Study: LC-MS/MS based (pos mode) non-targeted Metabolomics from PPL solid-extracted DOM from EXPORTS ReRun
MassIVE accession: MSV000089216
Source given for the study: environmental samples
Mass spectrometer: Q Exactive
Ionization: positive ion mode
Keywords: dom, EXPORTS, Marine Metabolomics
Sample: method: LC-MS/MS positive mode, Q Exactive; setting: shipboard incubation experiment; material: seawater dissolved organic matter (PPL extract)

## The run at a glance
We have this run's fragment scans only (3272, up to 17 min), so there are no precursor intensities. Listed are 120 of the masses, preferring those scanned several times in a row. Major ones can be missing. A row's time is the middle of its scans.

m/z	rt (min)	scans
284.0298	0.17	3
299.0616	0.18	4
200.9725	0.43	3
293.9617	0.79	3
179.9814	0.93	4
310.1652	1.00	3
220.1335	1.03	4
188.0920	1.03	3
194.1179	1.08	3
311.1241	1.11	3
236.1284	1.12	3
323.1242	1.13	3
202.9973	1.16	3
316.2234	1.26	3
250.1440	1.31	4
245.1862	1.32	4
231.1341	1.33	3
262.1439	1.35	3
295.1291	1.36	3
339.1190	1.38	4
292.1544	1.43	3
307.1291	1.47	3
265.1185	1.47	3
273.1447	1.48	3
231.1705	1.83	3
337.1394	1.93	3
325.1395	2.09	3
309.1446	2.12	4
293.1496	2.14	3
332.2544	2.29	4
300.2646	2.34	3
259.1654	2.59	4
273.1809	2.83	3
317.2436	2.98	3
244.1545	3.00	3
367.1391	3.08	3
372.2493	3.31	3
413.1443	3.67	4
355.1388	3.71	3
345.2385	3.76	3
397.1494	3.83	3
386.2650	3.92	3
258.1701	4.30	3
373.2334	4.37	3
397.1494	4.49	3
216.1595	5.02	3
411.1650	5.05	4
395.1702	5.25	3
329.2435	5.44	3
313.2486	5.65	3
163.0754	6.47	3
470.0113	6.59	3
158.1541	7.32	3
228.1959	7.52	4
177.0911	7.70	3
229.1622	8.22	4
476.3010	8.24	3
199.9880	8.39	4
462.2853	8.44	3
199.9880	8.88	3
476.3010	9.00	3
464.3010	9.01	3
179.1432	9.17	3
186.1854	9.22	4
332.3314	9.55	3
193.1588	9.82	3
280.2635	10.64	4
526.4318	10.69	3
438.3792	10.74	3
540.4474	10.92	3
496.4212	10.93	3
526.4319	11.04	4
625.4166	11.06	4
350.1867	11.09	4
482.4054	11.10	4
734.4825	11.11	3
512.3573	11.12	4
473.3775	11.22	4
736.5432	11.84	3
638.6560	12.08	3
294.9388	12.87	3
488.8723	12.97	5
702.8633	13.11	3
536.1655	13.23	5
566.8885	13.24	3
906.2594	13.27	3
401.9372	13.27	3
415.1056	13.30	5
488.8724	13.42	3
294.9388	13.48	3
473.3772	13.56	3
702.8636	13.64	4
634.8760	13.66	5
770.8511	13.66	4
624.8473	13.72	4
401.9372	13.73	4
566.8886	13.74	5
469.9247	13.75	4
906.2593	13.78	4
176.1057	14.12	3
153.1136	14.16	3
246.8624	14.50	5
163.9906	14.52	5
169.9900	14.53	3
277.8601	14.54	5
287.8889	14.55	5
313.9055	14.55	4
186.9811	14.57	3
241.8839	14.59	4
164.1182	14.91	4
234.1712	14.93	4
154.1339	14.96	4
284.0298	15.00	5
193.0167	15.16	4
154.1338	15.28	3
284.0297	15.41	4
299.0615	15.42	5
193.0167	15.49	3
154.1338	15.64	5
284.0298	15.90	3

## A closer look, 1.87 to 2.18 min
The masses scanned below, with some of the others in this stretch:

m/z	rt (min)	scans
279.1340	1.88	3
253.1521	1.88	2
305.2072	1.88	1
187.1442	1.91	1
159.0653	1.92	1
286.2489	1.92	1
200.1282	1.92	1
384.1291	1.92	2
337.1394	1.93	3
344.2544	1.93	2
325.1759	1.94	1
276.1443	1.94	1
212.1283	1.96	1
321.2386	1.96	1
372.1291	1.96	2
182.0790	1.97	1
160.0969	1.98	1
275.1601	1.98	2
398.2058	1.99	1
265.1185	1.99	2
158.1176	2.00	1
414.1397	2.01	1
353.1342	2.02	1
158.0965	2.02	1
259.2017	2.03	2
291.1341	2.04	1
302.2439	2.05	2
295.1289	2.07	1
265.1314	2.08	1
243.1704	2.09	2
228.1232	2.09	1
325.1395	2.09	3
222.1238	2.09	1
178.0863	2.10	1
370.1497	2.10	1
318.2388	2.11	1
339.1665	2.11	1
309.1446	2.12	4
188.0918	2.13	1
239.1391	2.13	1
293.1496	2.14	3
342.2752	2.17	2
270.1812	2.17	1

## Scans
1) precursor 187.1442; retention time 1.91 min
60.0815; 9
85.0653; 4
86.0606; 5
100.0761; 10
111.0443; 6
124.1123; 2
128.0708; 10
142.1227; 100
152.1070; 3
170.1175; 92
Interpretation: Composition C9H19N2O2+; not identified further. Class: Fatty Acyls.
Peak formulas, by exact mass:
  60.0815 = C3H10N+
  85.0653 = C5H9O+
  86.0606 = C4H8NO+
  100.0761 = C5H10NO+
  128.0708 = C6H10NO2+
  142.1227 = C8H16NO+
  170.1175 = C9H16NO2+

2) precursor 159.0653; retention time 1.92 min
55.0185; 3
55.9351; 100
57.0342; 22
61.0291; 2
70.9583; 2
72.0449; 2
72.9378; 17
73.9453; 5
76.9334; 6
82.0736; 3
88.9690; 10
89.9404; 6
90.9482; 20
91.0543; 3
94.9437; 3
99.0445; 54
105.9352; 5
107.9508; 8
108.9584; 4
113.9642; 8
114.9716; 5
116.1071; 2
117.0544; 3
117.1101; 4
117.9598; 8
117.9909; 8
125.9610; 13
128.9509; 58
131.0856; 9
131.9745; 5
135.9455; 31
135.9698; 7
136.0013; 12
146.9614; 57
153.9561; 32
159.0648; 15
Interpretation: Ion formula probably C7H11O4+. Some main peaks are unassigned, so the spectrum may be mixed.

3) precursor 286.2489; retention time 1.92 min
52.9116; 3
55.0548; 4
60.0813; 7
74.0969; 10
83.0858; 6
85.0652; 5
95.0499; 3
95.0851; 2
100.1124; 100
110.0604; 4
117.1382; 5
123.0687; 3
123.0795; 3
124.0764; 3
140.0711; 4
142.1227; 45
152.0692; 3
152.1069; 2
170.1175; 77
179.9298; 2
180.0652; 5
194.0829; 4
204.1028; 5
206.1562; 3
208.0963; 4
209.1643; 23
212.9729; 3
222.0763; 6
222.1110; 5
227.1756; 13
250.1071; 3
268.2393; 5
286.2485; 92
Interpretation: Ion formula probably C15H32N3O2+.
Peak formulas, by exact mass:
  60.0813 = C3H10N+
  74.0969 = C4H12N+
  83.0858 = C6H11+
  85.0652 = C5H9O+
  100.1124 = C6H14N+
  110.0604 = C6H8NO+
  117.1382 = C6H17N2+
  140.0711 = C7H10NO2+
  142.1227 = C8H16NO+
  170.1175 = C9H16NO2+
  227.1756 = C12H23N2O2+
  268.2393 = C15H30N3O+
  286.2485 = C15H32N3O2+ (precursor)

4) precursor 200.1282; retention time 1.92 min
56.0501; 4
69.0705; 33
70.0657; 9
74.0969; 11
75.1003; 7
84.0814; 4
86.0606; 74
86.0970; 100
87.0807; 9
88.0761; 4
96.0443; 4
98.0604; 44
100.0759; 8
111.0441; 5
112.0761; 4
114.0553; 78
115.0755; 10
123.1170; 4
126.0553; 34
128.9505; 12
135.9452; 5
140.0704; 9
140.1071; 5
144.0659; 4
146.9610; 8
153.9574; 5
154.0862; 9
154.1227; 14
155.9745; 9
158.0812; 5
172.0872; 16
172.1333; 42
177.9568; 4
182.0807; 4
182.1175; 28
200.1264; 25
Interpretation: Composition C10H18NO3+; not identified further.
Peak formulas, by exact mass:
  56.0501 = C3H6N+
  69.0705 = C5H9+
  70.0657 = C4H8N+
  74.0969 = C4H12N+
  84.0814 = C5H10N+
  86.0606 = C4H8NO+
  86.0970 = C5H12N+
  87.0807 = C5H11O+
  98.0604 = C5H8NO+
  100.0759 = C5H10NO+
  111.0441 = C6H7O2+
  112.0761 = C6H10NO+
  114.0553 = C5H8NO2+
  115.0755 = C6H11O2+
  123.1170 = C9H15+
  126.0553 = C6H8NO2+
  140.0704 = C7H10NO2+
  140.1071 = C8H14NO+
  154.0862 = C8H12NO2+
  154.1227 = C9H16NO+
  158.0812 = C7H12NO3+
  172.1333 = C9H18NO2+
  182.1175 = C10H16NO2+
  200.1264 = C10H18NO3+ (precursor)

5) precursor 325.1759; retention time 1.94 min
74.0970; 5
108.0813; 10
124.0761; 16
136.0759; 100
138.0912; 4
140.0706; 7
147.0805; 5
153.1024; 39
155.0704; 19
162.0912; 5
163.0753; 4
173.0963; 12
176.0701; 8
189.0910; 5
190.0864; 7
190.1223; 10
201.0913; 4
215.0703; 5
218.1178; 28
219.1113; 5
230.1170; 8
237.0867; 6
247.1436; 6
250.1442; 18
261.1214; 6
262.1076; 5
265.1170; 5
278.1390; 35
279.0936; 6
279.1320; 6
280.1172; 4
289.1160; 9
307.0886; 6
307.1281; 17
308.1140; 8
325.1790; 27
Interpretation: Ion formula probably C16H25N2O5+.
Peak formulas, by exact mass:
  74.0970 = C4H12N+
  108.0813 = C7H10N+
  124.0761 = C7H10NO+
  136.0759 = C8H10NO+
  138.0912 = C8H12NO+
  140.0706 = C7H10NO2+
  147.0805 = C10H11O+
  153.1024 = C8H13N2O+
  155.0704 = C8H11O3+
  162.0912 = C10H12NO+
  163.0753 = C10H11O2+
  173.0963 = C12H13O+
  176.0701 = C10H10NO2+
  189.0910 = C12H13O2+
  190.0864 = C11H12NO2+
  190.1223 = C12H16NO+
  201.0913 = C13H13O2+
  215.0703 = C13H11O3+
  218.1178 = C13H16NO2+
  250.1442 = C14H20NO3+
  262.1076 = C14H16NO4+
  278.1390 = C15H20NO4+
  325.1790 = C16H25N2O5+ (precursor)

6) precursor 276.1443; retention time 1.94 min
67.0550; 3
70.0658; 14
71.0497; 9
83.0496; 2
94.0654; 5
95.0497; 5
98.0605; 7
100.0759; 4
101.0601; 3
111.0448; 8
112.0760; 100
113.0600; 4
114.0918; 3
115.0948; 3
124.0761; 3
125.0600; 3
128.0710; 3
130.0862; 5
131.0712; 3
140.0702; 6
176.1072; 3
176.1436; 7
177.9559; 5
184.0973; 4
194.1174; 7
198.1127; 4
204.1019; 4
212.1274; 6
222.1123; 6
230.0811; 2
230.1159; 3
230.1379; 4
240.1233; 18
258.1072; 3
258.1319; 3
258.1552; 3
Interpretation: Ion C12H22NO6+, likely [M+H]+ of C12H21NO6; structure open.
Peak formulas, by exact mass:
  70.0658 = C4H8N+
  71.0497 = C4H7O+
  94.0654 = C6H8N+
  95.0497 = C6H7O+
  98.0605 = C5H8NO+
  100.0759 = C5H10NO+
  111.0448 = C6H7O2+
  112.0760 = C6H10NO+
  113.0600 = C6H9O2+
  130.0862 = C6H12NO2+
  140.0702 = C7H10NO2+
  194.1174 = C11H16NO2+
  222.1123 = C12H16NO3+
  240.1233 = C12H18NO4+

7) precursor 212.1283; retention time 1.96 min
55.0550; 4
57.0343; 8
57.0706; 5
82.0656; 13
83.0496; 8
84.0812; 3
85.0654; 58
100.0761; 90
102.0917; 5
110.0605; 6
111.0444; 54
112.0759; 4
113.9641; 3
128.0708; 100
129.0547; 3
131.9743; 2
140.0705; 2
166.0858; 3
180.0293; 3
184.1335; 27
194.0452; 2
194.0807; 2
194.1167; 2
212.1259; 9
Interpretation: Composition C11H18NO3+; not identified further.
Peak formulas, by exact mass:
  57.0343 = C3H5O+
  57.0706 = C4H9+
  82.0656 = C5H8N+
  83.0496 = C5H7O+
  85.0654 = C5H9O+
  100.0761 = C5H10NO+
  102.0917 = C5H12NO+
  110.0605 = C6H8NO+
  111.0444 = C6H7O2+
  112.0759 = C6H10NO+
  128.0708 = C6H10NO2+
  184.1335 = C10H18NO2+

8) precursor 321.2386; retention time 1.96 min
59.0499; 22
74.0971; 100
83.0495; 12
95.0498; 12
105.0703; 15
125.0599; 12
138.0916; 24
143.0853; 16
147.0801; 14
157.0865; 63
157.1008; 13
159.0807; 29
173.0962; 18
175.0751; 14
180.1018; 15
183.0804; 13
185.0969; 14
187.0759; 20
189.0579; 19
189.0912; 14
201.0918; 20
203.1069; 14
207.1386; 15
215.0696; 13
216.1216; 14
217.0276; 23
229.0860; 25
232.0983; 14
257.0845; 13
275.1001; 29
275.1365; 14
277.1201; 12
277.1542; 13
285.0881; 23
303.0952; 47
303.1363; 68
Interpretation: Small ions: 105.0703 C8H9+, 95.0498 C6H7O+, 83.0495 C5H7O+, 74.0971 C4H12N+. No formula scored well. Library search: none.

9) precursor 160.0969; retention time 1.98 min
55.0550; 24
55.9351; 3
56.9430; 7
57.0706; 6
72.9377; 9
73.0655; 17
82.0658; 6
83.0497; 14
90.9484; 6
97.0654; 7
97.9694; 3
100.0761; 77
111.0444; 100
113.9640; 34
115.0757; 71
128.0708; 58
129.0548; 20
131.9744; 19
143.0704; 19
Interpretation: Ion C7H14NO3+, likely [M+H]+ of C7H13NO3; structure open. Class: Fatty Acyls.
Peak formulas, by exact mass:
  55.0550 = C4H7+
  57.0706 = C4H9+
  73.0655 = C4H9O+
  82.0658 = C5H8N+
  83.0497 = C5H7O+
  97.0654 = C6H9O+
  100.0761 = C5H10NO+
  111.0444 = C6H7O2+
  115.0757 = C6H11O2+
  128.0708 = C6H10NO2+
  129.0548 = C6H9O3+
  143.0704 = C7H11O3+

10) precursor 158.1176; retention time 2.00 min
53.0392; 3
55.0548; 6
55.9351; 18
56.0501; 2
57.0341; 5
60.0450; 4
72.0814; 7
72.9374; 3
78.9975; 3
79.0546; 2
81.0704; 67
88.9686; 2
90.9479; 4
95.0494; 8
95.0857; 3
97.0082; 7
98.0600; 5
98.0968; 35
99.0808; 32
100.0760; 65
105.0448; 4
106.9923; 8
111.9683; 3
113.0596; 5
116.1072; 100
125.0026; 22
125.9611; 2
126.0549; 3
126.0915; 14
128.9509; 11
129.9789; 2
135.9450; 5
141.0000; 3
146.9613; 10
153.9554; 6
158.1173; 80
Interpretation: Composition C8H16NO2+; not identified further.
Peak formulas, by exact mass:
  55.0548 = C4H7+
  57.0341 = C3H5O+
  72.0814 = C4H10N+
  81.0704 = C6H9+
  95.0494 = C6H7O+
  98.0600 = C5H8NO+
  98.0968 = C6H12N+
  99.0808 = C6H11O+
  100.0760 = C5H10NO+
  113.0596 = C6H9O2+
  116.1072 = C6H14NO+
  126.0915 = C7H12NO+
  158.1173 = C8H16NO2+ (precursor)

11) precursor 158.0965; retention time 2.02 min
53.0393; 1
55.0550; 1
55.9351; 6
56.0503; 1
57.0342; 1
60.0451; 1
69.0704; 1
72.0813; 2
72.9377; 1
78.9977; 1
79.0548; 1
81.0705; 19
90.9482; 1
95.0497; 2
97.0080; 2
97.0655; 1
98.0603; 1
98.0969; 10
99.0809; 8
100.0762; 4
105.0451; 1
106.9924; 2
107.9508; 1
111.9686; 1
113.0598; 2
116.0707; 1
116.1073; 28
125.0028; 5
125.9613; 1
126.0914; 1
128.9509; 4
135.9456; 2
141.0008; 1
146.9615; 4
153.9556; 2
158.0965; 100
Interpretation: Ion formula probably C11H12N+. May be an in-source fragment.

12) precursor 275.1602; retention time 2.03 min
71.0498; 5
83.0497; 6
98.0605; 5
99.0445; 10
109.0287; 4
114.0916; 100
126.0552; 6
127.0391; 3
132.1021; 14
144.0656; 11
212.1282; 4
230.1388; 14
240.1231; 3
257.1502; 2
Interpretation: Composition C12H23N2O5+; not identified further.
Peak formulas, by exact mass:
  71.0498 = C4H7O+
  83.0497 = C5H7O+
  98.0605 = C5H8NO+
  99.0445 = C5H7O2+
  109.0287 = C6H5O2+
  114.0916 = C6H12NO+
  126.0552 = C6H8NO2+
  132.1021 = C6H14NO2+
  144.0656 = C6H10NO3+
  230.1388 = C11H20NO4+

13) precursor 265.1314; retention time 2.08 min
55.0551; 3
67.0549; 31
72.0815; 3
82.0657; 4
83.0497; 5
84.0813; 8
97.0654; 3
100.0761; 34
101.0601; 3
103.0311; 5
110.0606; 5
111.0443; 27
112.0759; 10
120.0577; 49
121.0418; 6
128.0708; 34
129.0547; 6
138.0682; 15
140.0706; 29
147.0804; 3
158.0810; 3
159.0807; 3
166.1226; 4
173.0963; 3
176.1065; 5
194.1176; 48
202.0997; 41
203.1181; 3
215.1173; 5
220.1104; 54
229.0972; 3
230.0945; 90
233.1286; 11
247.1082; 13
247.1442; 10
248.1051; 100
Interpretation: Mass differences fit NH3 to 248.1051, H2O + NH3 to 230.0945, CH3NO to 220.1104. Small ions: 140.0706 C7H10NO2+, 129.0547 C6H9O3+, 128.0708 C6H10NO2+, 112.0759 C6H10NO+, 100.0761 C5H10NO+, 84.0813 C5H10N+, 83.0497 C5H7O+, 67.0549 C5H7+. Candidate ion formulas, none certain: C10H22N2O4P+, score 0.35; C12H22KN2O2+, score 0.21; C15H18N2NaO+, score 0.09. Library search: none.

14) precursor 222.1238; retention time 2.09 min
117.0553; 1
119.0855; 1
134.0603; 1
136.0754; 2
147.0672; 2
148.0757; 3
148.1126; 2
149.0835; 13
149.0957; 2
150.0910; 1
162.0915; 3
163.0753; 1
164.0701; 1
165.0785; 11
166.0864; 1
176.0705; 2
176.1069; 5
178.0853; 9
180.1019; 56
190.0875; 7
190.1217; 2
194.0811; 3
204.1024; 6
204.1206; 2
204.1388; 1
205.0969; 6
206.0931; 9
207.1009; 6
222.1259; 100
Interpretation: Small ions: 162.0915 C10H12NO+, 148.0757 C9H10NO+. No formula scored well. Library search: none.

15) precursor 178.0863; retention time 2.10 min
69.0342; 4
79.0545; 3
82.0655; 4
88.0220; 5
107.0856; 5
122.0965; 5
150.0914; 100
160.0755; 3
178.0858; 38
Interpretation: Composition C10H12NO2+; not identified further.
Peak formulas, by exact mass:
  69.0342 = C4H5O+
  107.0856 = C8H11+
  122.0965 = C8H12N+
  150.0914 = C9H12NO+
  178.0858 = C10H12NO2+ (precursor)

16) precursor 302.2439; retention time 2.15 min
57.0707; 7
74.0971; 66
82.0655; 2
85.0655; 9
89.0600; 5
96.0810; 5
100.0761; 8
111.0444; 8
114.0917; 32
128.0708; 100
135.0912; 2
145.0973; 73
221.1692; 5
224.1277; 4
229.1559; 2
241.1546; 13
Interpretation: Candidate ion formulas, none certain: C15H32N3O3+, score 0.57. The first would be C15H31N3O3 as [M+H]+. Assuming C15H32N3O3+: fragments: 145.0973 C6H13N2O2+, 128.0708 C6H10NO2+, 114.0917 C6H12NO+, 111.0444 C6H7O2+, 100.0761 C5H10NO+, 96.0810 C6H10N+, 85.0655 C5H9O+, 74.0971 C4H12N+, 57.0707 C4H9+. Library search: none.

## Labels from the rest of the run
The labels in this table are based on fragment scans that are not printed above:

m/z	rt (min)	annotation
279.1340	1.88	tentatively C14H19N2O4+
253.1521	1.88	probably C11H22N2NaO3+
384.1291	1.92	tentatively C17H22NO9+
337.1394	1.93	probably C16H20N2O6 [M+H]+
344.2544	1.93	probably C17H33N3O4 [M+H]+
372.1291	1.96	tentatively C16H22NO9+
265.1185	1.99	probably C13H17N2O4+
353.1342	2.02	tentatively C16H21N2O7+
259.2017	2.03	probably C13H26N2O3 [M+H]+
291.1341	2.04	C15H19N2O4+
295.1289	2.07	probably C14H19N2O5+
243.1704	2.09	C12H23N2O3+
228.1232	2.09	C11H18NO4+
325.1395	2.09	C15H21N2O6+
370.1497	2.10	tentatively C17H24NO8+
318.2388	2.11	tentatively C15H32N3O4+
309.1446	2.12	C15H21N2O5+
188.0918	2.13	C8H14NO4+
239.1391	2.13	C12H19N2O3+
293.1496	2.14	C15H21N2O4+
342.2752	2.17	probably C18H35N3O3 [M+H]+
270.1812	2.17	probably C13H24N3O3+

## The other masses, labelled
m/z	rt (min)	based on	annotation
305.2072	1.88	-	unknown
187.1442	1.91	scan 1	C9H19N2O2+
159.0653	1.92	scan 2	tentatively C7H11O4+ (the spectrum may be mixed)
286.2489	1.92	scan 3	tentatively C15H32N3O2+
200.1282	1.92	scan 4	C10H18NO3+
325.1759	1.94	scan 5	tentatively C16H25N2O5+
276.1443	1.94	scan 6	probably C12H21NO6 [M+H]+
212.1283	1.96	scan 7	C11H18NO3+
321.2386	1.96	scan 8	unknown
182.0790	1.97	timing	probably [M+Na]+ of the molecule that gives 160.0969 (C7H13NO3)
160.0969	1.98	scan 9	probably C7H13NO3 [M+H]+
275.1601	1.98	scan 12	C12H23N2O5+
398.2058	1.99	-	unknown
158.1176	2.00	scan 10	C8H16NO2+
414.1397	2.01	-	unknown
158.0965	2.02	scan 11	tentatively C11H12N+
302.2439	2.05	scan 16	unknown
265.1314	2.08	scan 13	unknown
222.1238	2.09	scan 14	unknown
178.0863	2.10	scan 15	C10H12NO2+
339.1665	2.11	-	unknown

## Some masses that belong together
- At 1.98 min, 2 masses probably come from one molecule, C7H13NO3: 160.0969 [M+H]+ and 182.0790 [M+Na]+.